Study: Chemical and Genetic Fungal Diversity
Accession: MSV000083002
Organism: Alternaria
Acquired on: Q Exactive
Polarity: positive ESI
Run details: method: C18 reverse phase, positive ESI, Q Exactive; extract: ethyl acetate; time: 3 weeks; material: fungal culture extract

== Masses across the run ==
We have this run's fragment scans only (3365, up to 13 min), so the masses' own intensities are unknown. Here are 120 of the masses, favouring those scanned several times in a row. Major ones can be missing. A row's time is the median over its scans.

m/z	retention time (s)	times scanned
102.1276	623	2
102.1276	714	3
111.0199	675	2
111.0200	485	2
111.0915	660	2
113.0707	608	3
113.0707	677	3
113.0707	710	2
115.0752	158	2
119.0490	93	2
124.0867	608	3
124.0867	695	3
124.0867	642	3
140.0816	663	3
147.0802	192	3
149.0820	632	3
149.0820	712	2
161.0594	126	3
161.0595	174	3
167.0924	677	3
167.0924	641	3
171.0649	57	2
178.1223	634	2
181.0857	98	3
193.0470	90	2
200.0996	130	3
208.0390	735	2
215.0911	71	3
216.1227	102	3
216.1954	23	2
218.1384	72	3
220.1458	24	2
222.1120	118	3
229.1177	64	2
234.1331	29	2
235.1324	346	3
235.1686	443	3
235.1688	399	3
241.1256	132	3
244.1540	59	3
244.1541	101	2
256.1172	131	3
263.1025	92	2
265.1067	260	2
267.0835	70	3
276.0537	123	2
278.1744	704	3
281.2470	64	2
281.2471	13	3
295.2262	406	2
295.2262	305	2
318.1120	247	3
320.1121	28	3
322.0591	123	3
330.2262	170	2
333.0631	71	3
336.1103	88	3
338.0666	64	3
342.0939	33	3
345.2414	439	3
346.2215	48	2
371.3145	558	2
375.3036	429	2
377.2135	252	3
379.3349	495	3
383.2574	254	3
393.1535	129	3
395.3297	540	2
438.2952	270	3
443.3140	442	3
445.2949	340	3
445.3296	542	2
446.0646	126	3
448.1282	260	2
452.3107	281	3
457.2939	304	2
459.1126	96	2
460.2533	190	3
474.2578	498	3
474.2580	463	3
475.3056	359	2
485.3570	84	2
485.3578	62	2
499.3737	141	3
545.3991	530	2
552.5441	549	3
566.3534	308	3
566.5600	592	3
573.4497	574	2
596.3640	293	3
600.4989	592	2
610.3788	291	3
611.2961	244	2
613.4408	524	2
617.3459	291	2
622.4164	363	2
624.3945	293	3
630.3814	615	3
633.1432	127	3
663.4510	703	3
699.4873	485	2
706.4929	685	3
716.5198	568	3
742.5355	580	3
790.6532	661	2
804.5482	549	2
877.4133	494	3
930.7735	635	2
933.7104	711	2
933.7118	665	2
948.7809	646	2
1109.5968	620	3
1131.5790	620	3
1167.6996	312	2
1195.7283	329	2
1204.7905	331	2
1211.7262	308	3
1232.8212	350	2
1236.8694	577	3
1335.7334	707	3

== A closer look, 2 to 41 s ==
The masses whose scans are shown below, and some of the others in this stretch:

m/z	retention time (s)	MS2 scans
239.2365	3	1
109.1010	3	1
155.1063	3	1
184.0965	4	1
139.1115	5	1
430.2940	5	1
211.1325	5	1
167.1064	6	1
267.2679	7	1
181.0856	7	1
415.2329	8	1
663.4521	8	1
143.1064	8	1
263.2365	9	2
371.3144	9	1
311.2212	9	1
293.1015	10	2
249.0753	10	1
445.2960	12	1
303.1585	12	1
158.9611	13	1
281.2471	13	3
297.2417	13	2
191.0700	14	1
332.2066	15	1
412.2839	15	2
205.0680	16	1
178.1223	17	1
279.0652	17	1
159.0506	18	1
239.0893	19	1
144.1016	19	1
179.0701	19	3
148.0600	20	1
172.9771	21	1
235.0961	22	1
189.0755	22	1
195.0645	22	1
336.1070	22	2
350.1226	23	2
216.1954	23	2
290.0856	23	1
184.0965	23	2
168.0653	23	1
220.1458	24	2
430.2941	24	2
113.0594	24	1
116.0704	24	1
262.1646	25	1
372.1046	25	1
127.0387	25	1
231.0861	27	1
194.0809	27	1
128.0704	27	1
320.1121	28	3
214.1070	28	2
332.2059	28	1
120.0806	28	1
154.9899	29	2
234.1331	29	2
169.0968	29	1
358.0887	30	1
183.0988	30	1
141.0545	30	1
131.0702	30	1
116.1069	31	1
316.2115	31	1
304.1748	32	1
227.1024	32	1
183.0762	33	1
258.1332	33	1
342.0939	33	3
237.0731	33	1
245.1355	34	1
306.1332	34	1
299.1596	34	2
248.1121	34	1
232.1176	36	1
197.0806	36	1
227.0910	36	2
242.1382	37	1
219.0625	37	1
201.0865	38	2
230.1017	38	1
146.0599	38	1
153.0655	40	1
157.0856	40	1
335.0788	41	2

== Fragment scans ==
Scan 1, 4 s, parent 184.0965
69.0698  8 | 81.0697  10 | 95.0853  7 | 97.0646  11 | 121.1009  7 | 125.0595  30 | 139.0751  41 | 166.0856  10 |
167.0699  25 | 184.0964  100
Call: Ion formula C9H14NO3+; adduct and structure open.
Peak assignments:
184.0964: C9H14NO3+ precursor
167.0699: C9H11O3+ (NH3 lost)
166.0856: C9H12NO2+ (H2O lost)
139.0751: C8H11O2+ (CH3NO lost)
125.0595: C7H9O2+ (C2H5NO lost)
97.0646: C6H9O+ (C3H5NO2 lost)
95.0853: C7H11+ (C2H3NO3 lost)
81.0697: C6H9+
69.0698: C5H9+

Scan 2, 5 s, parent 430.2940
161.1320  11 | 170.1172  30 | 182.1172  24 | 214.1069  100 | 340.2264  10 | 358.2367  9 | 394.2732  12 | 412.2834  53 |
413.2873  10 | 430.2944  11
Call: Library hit: Cn1c(O)c(C(=O)C2C3C(C)CC(C)CC3C=CC2C2(C)OC2C)c(O)c1C(C)CC; C26H39NO4; [M+H]+. No standard was run, so an isomer is possible.
Peak assignments:
430.2944: C26H40NO4+ precursor
412.2834: C26H38NO3+ (H2O lost)
394.2732: C26H36NO2+ (2 H2O lost)
358.2367: C22H32NO3+ from *C1C=CC2CC(C)CC(C)C2C1C(=O)c1c(O)c(C(C)CC)n(C)c1O
340.2264: C22H30NO2+ (C4H10O2 lost)
214.1069: C10H16NO4+
182.1172: C10H16NO2+
170.1172: C9H16NO2+ from *c1c(O)c(C(C)CC)n(C)c1O
161.1320: C12H17+

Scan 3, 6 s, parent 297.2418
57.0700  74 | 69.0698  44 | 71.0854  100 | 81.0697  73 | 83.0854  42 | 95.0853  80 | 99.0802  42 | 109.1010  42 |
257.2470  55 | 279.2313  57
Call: Ion formula C18H33O3+; adduct and structure open.
Peak assignments:
279.2313: C18H31O2+ (H2O lost)
109.1010: C8H13+
99.0802: C6H11O+
95.0853: C7H11+
83.0854: C6H11+
81.0697: C6H9+
71.0854: C5H11+
69.0698: C5H9+
57.0700: C4H9+

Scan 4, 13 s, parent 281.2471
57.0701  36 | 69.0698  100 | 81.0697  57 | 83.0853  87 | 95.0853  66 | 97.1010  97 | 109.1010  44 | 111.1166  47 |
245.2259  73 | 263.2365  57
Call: Ion formula C18H33O2+; adduct and structure open.
Peak assignments:
263.2365: C18H31O+ (H2O lost)
245.2259: C18H29+ (2 H2O lost)
111.1166: C8H15+
109.1010: C8H13+
97.1010: C7H13+
95.0853: C7H11+
83.0853: C6H11+
81.0697: C6H9+
69.0698: C5H9+
57.0701: C4H9+

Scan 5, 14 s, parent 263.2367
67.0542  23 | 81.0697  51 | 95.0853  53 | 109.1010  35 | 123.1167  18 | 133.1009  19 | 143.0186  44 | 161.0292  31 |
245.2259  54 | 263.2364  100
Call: Precursor loses H2O to 245.2259. Low-mass fragments fit 133.1009 C10H13+, 123.1167 C9H15+, 109.1010 C8H13+, 95.0853 C7H11+, 81.0697 C6H9+, 67.0542 C5H7+. No confident formula. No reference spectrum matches.

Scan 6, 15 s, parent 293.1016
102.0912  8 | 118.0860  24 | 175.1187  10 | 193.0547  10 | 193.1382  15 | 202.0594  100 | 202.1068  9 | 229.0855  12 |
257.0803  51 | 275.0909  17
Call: Ion formula C15H17O6+; adduct and structure open. Much of the strong signal is not assigned to this ion.

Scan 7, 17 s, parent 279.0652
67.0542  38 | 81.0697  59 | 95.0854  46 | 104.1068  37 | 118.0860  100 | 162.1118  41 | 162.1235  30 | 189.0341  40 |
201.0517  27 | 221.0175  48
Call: Ion formula probably C15H13ClN2Na+. Much of the strong signal is not assigned to this ion.

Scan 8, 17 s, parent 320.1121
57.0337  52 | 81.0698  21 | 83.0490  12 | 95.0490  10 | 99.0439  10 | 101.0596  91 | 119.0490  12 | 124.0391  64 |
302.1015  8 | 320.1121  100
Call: Ion formula C16H18NO6+; adduct and structure open.
Peak assignments:
320.1121: C16H18NO6+ precursor
302.1015: C16H16NO5+ (H2O lost)
124.0391: C6H6NO2+
119.0490: C8H7O+
101.0596: C5H9O2+
99.0439: C5H7O2+
95.0490: C6H7O+
83.0490: C5H7O+
81.0698: C6H9+
57.0337: C3H5O+

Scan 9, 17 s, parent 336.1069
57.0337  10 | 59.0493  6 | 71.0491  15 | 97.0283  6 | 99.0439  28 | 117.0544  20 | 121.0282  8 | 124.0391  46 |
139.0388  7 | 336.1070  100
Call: Ion formula C16H18NO7+; adduct and structure open.
Peak assignments:
336.1070: C16H18NO7+ precursor
139.0388: C7H7O3+
124.0391: C6H6NO2+
121.0282: C7H5O2+
117.0544: C5H9O3+
99.0439: C5H7O2+
97.0283: C5H5O2+
71.0491: C4H7O+
59.0493: C3H7O+
57.0337: C3H5O+

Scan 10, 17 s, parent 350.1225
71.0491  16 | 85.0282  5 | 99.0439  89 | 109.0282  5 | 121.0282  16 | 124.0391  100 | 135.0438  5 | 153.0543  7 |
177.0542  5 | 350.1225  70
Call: Ion formula C17H20NO7+; adduct and structure open.
Peak assignments:
350.1225: C17H20NO7+ precursor
177.0542: C10H9O3+
153.0543: C8H9O3+
135.0438: C8H7O2+
124.0391: C6H6NO2+
121.0282: C7H5O2+
109.0282: C6H5O2+
99.0439: C5H7O2+
85.0282: C4H5O2+
71.0491: C4H7O+

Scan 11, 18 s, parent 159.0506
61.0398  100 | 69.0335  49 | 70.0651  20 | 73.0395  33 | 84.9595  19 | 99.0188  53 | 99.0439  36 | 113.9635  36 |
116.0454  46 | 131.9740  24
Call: Likely formula C4H6N4O3 ([M+H]+, ion C4H7N4O3+).
Structure candidates for C4H6N4O3 [M+H]+, most likely first:
Allantoin, NC(=O)NC1N=C(O)N=C1O, p=0.45
6-amino-5-nitroso-1,3-diazinane-2,4-dione, NC1NC(=O)NC(=O)C1N=O, p=0.06
(5-hydroxy-2-oxo-1H-imidazol-3-yl)urea, NC(=O)Nn1cc(O)[nH]c1=O, p=0.04
not listed, p=0.45
Peak assignments:
116.0454: C3H6N3O2+ (HNCO lost)
99.0188: C3H3N2O2+ (CH4N2O lost)
73.0395: C2H5N2O+ (C2H2N2O2 lost)

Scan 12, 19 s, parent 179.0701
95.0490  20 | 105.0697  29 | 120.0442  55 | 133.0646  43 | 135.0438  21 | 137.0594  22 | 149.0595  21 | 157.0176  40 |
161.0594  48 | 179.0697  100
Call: Likely formula C10H10O3 ([M+H]+, ion C10H11O3+).
Peak assignments:
179.0697: C10H11O3+ precursor
161.0594: C10H9O2+ (H2O lost)
149.0595: C9H9O2+ (CH2O lost)
137.0594: C8H9O2+ (C2H2O lost)
135.0438: C8H7O2+ (C2H4O lost)
133.0646: C9H9O+ (CH2O2 lost)
105.0697: C8H9+ (C2H2O3 lost)
95.0490: C6H7O+ (C4H4O2 lost)

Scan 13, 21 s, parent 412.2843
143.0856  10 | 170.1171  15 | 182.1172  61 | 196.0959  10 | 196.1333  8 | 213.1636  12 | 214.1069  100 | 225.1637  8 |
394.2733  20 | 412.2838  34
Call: Ion formula C26H38NO3+; adduct and structure open.
Peak assignments:
412.2838: C26H38NO3+ precursor
394.2733: C26H36NO2+ (H2O lost)
225.1637: C17H21+
213.1636: C16H21+
196.1333: C11H18NO2+
196.0959: C10H14NO3+
182.1172: C10H16NO2+
170.1171: C9H16NO2+
143.0856: C11H11+

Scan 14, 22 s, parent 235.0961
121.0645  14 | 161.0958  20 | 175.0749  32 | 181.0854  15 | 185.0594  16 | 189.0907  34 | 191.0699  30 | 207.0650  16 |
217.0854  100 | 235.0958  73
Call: Likely formula C13H14O4 ([M+H]+, ion C13H15O4+).
Peak assignments:
235.0958: C13H15O4+ precursor
217.0854: C13H13O3+ (H2O lost)
207.0650: C11H11O4+ (C2H4 lost)
191.0699: C11H11O3+ (C2H4O lost)
189.0907: C12H13O2+ (CH2O2 lost)
185.0594: C12H9O2+
181.0854: C10H13O3+ (C3H2O lost)
175.0749: C11H11O2+ (C2H4O2 lost)
161.0958: C11H13O+ (C2H2O3 lost)
121.0645: C8H9O+

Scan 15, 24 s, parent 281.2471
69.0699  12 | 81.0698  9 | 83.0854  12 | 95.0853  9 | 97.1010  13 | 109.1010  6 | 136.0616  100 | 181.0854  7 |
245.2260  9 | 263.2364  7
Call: Ion formula C18H33O2+; adduct and structure open. Much of the strong signal is not assigned to this ion.

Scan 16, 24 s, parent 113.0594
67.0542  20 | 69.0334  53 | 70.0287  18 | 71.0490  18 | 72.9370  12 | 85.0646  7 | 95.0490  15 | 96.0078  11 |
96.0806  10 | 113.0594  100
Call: Ion formula C6H9O2+; adduct and structure open.
Structure candidates for C6H10O3 [M+H-H2O]+, most likely first:
(Hydroxyethyl)methacrylate, C=C(C)C(=O)OCCO, p=0.14
not listed, p=0.86
Peak assignments:
113.0594: C6H9O2+ precursor
95.0490: C6H7O+ (H2O lost)
85.0646: C5H9O+ (CO lost)
71.0490: C4H7O+ (C2H2O lost)
69.0334: C4H5O+ (C2H4O lost)
67.0542: C5H7+ (CH2O2 lost)

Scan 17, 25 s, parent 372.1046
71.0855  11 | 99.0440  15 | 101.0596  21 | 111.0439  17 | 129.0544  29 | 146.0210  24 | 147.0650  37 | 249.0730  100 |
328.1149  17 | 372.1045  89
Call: Ion formula probably C17H19NNaO7+. Another ion of the same compound would help confirm this.
Peak assignments:
372.1045: C17H19NNaO7+ precursor
328.1149: C16H19NNaO5+ (CO2 lost)
249.0730: C11H14NaO5+
147.0650: C6H11O4+
146.0210: C6H5NNaO2+
129.0544: C6H9O3+
111.0439: C6H7O2+
101.0596: C5H9O2+
99.0440: C5H7O2+
71.0855: C5H11+

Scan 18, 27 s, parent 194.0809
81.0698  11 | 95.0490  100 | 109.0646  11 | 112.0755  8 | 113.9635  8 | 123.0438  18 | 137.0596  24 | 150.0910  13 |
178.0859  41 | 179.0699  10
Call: Ion formula C10H12NO3+; adduct and structure open. A better scan would help confirm this.
Peak assignments:
150.0910: C9H12NO+ (CO2 lost)
137.0596: C8H9O2+ (C2H3NO lost)
123.0438: C7H7O2+ (C3H5NO lost)
112.0755: C6H10NO+ (C4H2O2 lost)
109.0646: C7H9O+ (C3H3NO2 lost)
95.0490: C6H7O+ (C4H5NO2 lost)
81.0698: C6H9+

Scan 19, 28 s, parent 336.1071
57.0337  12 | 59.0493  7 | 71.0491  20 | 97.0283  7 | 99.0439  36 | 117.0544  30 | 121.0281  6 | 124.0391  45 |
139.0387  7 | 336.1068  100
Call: Ion formula C16H18NO7+; adduct and structure open.
Peak assignments:
336.1068: C16H18NO7+ precursor
139.0387: C7H7O3+
124.0391: C6H6NO2+
121.0281: C7H5O2+
117.0544: C5H9O3+
99.0439: C5H7O2+
97.0283: C5H5O2+
71.0491: C4H7O+
59.0493: C3H7O+
57.0337: C3H5O+

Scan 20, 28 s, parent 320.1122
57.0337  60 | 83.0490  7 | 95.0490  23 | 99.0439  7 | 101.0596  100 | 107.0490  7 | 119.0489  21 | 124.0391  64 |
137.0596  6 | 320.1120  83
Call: Ion formula C16H18NO6+; adduct and structure open.
Peak assignments:
320.1120: C16H18NO6+ precursor
137.0596: C8H9O2+
124.0391: C6H6NO2+
119.0489: C8H7O+
107.0490: C7H7O+
101.0596: C5H9O2+
99.0439: C5H7O2+
95.0490: C6H7O+
83.0490: C5H7O+
57.0337: C3H5O+

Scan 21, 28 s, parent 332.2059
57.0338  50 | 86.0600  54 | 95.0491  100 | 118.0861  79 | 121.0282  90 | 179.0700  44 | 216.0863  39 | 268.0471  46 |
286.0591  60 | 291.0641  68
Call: Ion formula probably C16H30NO6+. A better scan would help confirm this.
Peak assignments:
216.0863: C9H14NO5+
179.0700: C10H11O3+
121.0282: C7H5O2+
95.0491: C6H7O+
57.0338: C3H5O+

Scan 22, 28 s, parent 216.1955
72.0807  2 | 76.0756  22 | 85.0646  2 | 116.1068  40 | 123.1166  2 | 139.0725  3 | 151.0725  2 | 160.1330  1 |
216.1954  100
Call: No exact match. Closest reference: 4-Hydroxy-1-(2-hydroxyethyl)-2,2,6,6-tetramethylpiperidine, CC1(C)CC(O)CC(C)(C)N1CCO ([M+H]+ 202.1802), shifted by +14.0157 (+CH2). Likely C12H25NO2, observed as [M+H]+. Treat the relationship as a lead only.
Peak assignments:
216.1954: C12H26NO2+ precursor
123.1166: C9H15+
116.1068: C6H14NO+
85.0646: C5H9O+
76.0756: C3H10NO+
72.0807: C4H10N+

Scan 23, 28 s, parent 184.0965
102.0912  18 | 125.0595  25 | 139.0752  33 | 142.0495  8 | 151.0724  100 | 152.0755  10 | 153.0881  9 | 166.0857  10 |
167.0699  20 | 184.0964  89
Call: Ion formula C9H14NO3+; adduct and structure open.
Peak assignments:
184.0964: C9H14NO3+ precursor
167.0699: C9H11O3+ (NH3 lost)
166.0857: C9H12NO2+ (H2O lost)
142.0495: C6H8NO3+ (C3H6 lost)
139.0752: C8H11O2+ (CH3NO lost)
125.0595: C7H9O2+ (C2H5NO lost)
102.0912: C5H12NO+ (C4H2O2 lost)

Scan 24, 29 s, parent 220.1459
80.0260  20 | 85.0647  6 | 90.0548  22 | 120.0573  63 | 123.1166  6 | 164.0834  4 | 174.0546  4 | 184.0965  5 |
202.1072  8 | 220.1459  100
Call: Likely formula C11H22ClNO ([M+H]+, ion C11H23ClNO+).
Structure candidates for C11H22ClNO [M+H]+, most likely first:
CC1(C)CC(O)CC(C)(C)N1CCCl (in silico), p=0.18
not listed, p=0.82
Peak assignments:
220.1459: C11H23ClNO+ precursor
164.0834: C7H15ClNO+ (C4H8 lost)
123.1166: C9H15+
120.0573: C5H11ClN+
85.0647: C5H9O+
80.0260: C2H7ClN+

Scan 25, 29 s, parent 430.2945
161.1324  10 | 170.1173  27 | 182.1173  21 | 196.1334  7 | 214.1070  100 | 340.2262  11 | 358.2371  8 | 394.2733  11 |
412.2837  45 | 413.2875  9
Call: C26H39NO4, [M+H]+, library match (level 2). SMILES CCC(C)c1c(O)c(C(=O)C2C3C(C)CC(C)CC3C=CC2C2(C)OC2C)c(O)n1C.
Peak assignments:
412.2837: C26H38NO3+ (H2O lost)
394.2733: C26H36NO2+ (2 H2O lost)
358.2371: C22H32NO3+ from *C1C=CC2CC(C)CC(C)C2C1C(=O)c1c(O)c(C(C)CC)n(C)c1O
340.2262: C22H30NO2+ (C4H10O2 lost)
214.1070: C10H16NO4+
196.1334: C11H18NO2+
182.1173: C10H16NO2+
170.1173: C9H16NO2+ from *c1c(O)c(C(C)CC)n(C)c1O
161.1324: C12H17+

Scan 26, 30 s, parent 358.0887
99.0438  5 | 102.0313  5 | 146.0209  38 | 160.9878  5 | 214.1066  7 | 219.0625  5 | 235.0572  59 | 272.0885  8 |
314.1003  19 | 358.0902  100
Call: Ion formula probably C16H17NNaO7+. Another ion of the same compound would help confirm this.
Peak assignments:
358.0902: C16H17NNaO7+ precursor
314.1003: C15H17NNaO5+ (CO2 lost)
272.0885: C13H15NNaO4+ (C3H2O3 lost)
235.0572: C10H12NaO5+
219.0625: C10H12NaO4+
146.0209: C6H5NNaO2+
102.0313: C5H5NNa+
99.0438: C5H7O2+

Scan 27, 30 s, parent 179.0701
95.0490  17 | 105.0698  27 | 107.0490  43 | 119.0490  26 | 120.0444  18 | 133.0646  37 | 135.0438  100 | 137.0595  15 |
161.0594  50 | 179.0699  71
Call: Ion formula C10H11O3+; adduct and structure open.
Peak assignments:
179.0699: C10H11O3+ precursor
161.0594: C10H9O2+ (H2O lost)
137.0595: C8H9O2+ (C2H2O lost)
135.0438: C8H7O2+ (C2H4O lost)
133.0646: C9H9O+ (CH2O2 lost)
119.0490: C8H7O+ (C2H4O2 lost)
107.0490: C7H7O+ (C3H4O2 lost)
105.0698: C8H9+ (C2H2O3 lost)
95.0490: C6H7O+ (C4H4O2 lost)

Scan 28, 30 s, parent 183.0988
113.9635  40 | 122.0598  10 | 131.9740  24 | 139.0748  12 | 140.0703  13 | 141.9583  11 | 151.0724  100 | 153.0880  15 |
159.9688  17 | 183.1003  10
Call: Ion formula probably C6H11N6O+. This spectrum alone may not be enough to confirm it.

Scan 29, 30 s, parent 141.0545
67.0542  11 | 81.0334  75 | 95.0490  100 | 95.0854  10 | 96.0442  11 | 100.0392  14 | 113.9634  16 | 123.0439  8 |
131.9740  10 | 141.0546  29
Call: Likely formula C7H8O3 ([M+H]+, ion C7H9O3+).
Structure candidates for C7H8O3 [M+H]+, most likely first:
3-(furan-2-yl)propanoic acid, O=C(O)CCc1ccco1, p=0.11
not listed, p=0.89
Peak assignments:
141.0546: C7H9O3+ precursor
123.0439: C7H7O2+ (H2O lost)
95.0490: C6H7O+ (CH2O2 lost)
81.0334: C5H5O+ (C2H4O2 lost)
67.0542: C5H7+ (C2H2O3 lost)

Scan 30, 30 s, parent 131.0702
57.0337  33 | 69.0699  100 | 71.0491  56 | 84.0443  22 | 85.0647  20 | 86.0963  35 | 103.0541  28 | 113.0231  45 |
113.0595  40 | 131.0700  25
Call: Precursor loses H2O to 113.0595, CH2O2 to 85.0647, C2H4O2 to 71.0491. Low-mass fragments fit 113.0595 C6H9O2+, 85.0647 C5H9O+, 84.0443 C4H6NO+, 71.0491 C4H7O+, 69.0699 C5H9+, 57.0337 C3H5O+. Commonly read as 84.0443 (glutamate or glutamine fragment), though other structures fit. No confident formula. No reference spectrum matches.

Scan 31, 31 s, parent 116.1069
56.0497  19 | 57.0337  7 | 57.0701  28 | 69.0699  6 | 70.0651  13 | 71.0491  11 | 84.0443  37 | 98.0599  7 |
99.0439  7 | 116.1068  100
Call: Ion formula C6H14NO+; adduct and structure open. May be an in-source fragment.
Peak assignments:
116.1068: C6H14NO+ precursor
71.0491: C4H7O+ (C2H7N lost)
70.0651: C4H8N+ (C2H6O lost)
69.0699: C5H9+ (CH5NO lost)
57.0701: C4H9+ (C2H5NO lost)
57.0337: C3H5O+ (C3H9N lost)
56.0497: C3H6N+ (C3H8O lost)

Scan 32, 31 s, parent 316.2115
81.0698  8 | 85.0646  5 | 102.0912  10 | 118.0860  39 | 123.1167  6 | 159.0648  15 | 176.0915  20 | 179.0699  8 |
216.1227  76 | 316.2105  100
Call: [M+H]+ of C16H29NO5; best candidate, uncertain: COC(=O)CCC(=O)OCCN1C(C)(C)CC(O)CC1(C)C.
Structure candidates for C16H29NO5 [M+H]+, most likely first:
COC(=O)CCC(=O)OCCN1C(C)(C)CC(O)CC1(C)C, p=0.61
C=C(CC(=O)OC)OOCCN1C(C)(C)CC(O)CC1(C)C, p=0.06
COC(=O)CCC(=O)OCCN1C(C)(C)CCC(O)C1(C)C, p=0.03
not listed, p=0.30
Peak assignments:
316.2105: C16H30NO5+ precursor
216.1227: C10H18NO4+
176.0915: C7H14NO4+
159.0648: C7H11O4+
123.1167: C9H15+
118.0860: C5H12NO2+
102.0912: C5H12NO+
85.0646: C5H9O+
81.0698: C6H9+

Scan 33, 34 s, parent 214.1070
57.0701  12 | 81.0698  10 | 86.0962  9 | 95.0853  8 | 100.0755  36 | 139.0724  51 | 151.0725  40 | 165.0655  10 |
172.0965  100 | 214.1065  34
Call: Likely formula C10H15NO4 ([M+H]+, ion C10H16NO4+).
Peak assignments:
214.1065: C10H16NO4+ precursor
172.0965: C8H14NO3+ (C2H2O lost)
100.0755: C5H10NO+
95.0853: C7H11+
86.0962: C5H12N+
81.0698: C6H9+
57.0701: C4H9+

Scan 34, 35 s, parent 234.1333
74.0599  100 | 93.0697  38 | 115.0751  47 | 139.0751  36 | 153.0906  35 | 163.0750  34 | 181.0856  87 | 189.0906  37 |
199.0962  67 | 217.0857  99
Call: Ion formula C10H20NO5+; adduct and structure open.
Peak assignments:
199.0962: C10H15O4+ (H2O + NH3 lost)
181.0856: C10H13O3+ (2 H2O + NH3 lost)
163.0750: C10H11O2+
153.0906: C9H13O2+
139.0751: C8H11O2+
115.0751: C6H11O2+
93.0697: C7H9+

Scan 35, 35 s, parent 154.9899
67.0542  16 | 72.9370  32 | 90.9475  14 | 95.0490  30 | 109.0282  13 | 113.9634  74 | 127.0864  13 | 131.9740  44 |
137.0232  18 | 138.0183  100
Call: Reads as iron adduct ion (FeC4H7N2O+).

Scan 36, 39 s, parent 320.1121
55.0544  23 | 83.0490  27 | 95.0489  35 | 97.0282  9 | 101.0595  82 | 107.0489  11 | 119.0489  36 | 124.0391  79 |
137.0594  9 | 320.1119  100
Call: Ion formula C16H18NO6+; adduct and structure open.
Peak assignments:
320.1119: C16H18NO6+ precursor
137.0594: C8H9O2+
124.0391: C6H6NO2+
119.0489: C8H7O+
107.0489: C7H7O+
101.0595: C5H9O2+
97.0282: C5H5O2+
95.0489: C6H7O+
83.0490: C5H7O+
55.0544: C4H7+

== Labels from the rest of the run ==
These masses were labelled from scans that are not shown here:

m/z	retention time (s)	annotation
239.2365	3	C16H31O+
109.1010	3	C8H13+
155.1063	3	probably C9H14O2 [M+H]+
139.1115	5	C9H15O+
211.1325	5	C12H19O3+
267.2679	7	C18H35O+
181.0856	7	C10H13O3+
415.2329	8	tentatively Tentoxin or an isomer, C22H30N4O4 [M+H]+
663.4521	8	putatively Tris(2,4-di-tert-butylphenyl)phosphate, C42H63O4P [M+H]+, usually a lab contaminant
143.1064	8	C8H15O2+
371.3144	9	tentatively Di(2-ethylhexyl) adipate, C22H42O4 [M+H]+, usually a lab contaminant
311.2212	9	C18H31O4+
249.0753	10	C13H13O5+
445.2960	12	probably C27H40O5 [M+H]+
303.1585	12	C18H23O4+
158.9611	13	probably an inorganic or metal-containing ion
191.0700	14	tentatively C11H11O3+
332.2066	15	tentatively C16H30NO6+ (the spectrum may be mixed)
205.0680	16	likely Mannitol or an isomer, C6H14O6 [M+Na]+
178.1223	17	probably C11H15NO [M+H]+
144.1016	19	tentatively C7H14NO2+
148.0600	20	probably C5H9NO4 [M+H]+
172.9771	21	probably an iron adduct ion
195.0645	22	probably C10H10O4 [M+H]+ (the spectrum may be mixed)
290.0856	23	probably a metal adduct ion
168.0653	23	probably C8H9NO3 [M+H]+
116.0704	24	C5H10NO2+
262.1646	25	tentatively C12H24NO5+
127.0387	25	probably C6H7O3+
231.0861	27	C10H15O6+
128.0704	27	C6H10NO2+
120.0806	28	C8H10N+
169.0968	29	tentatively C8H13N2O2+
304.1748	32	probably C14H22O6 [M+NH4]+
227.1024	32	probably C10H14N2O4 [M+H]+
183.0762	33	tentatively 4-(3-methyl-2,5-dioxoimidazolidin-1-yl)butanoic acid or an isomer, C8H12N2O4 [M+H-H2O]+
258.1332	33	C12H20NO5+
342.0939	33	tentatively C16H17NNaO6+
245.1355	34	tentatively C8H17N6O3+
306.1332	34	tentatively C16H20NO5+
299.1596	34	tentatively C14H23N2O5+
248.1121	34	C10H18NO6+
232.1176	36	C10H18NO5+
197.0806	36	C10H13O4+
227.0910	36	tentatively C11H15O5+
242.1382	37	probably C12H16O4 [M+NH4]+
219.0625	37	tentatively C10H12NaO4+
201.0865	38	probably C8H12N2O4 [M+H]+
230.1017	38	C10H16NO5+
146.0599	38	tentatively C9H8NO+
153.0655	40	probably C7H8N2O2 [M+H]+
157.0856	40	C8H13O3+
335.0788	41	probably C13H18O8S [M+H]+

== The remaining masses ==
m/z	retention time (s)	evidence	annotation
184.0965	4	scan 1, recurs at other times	C9H14NO3+ (perhaps background, or a peak's tail)
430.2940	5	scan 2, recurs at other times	putatively CCC(C)c1c(O)c(C(=O)C2C3C(C)CC(C)CC3C=CC2C2(C)OC2C)c(O)n1C, C26H39NO4 [M+H]+ (perhaps background, or a peak's tail)
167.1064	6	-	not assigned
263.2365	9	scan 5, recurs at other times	not assigned (perhaps background, or a peak's tail)
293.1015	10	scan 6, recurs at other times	probably C15H17O6+ (the spectrum may be mixed) (perhaps background, or a peak's tail)
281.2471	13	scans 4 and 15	C18H33O2+
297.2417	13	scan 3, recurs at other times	C18H33O3+ (perhaps background, or a peak's tail)
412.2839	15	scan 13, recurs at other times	C26H38NO3+ (perhaps background, or a peak's tail)
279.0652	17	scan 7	tentatively C15H13ClN2Na+ (the spectrum may be mixed)
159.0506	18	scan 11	probably C4H6N4O3 [M+H]+
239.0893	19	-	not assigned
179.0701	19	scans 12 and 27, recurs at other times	probably C10H10O3 [M+H]+ (perhaps background, or a peak's tail)
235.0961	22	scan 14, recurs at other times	probably C13H14O4 [M+H]+ (perhaps background, or a peak's tail)
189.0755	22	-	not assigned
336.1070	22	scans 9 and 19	C16H18NO7+
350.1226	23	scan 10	C17H20NO7+
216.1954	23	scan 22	probably C12H25NO2 [M+H]+
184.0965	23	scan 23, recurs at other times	C9H14NO3+ (perhaps background, or a peak's tail)
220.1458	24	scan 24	probably C11H22ClNO [M+H]+
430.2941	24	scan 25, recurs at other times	putatively CCC(C)c1c(O)c(C(=O)C2C3C(C)CC(C)CC3C=CC2C2(C)OC2C)c(O)n1C, C26H39NO4 [M+H]+ (perhaps background, or a peak's tail)
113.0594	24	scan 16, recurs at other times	C6H9O2+ (perhaps background, or a peak's tail)
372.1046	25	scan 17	tentatively C17H19NNaO7+
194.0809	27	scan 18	probably C10H12NO3+
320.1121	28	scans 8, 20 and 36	C16H18NO6+
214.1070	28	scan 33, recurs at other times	probably C10H15NO4 [M+H]+ (perhaps background, or a peak's tail)
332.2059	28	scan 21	tentatively C16H30NO6+
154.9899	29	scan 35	probably an iron adduct ion
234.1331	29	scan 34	C10H20NO5+
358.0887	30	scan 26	tentatively C16H17NNaO7+
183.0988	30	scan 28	tentatively C6H11N6O+
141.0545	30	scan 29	probably C7H8O3 [M+H]+
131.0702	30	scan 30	not assigned
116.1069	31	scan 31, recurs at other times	C6H14NO+ (perhaps background, or a peak's tail)
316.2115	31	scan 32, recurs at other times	tentatively COC(=O)CCC(=O)OCCN1C(C)(C)CC(O)CC1(C)C, C16H29NO5 [M+H]+, usually a lab contaminant (perhaps background, or a peak's tail)
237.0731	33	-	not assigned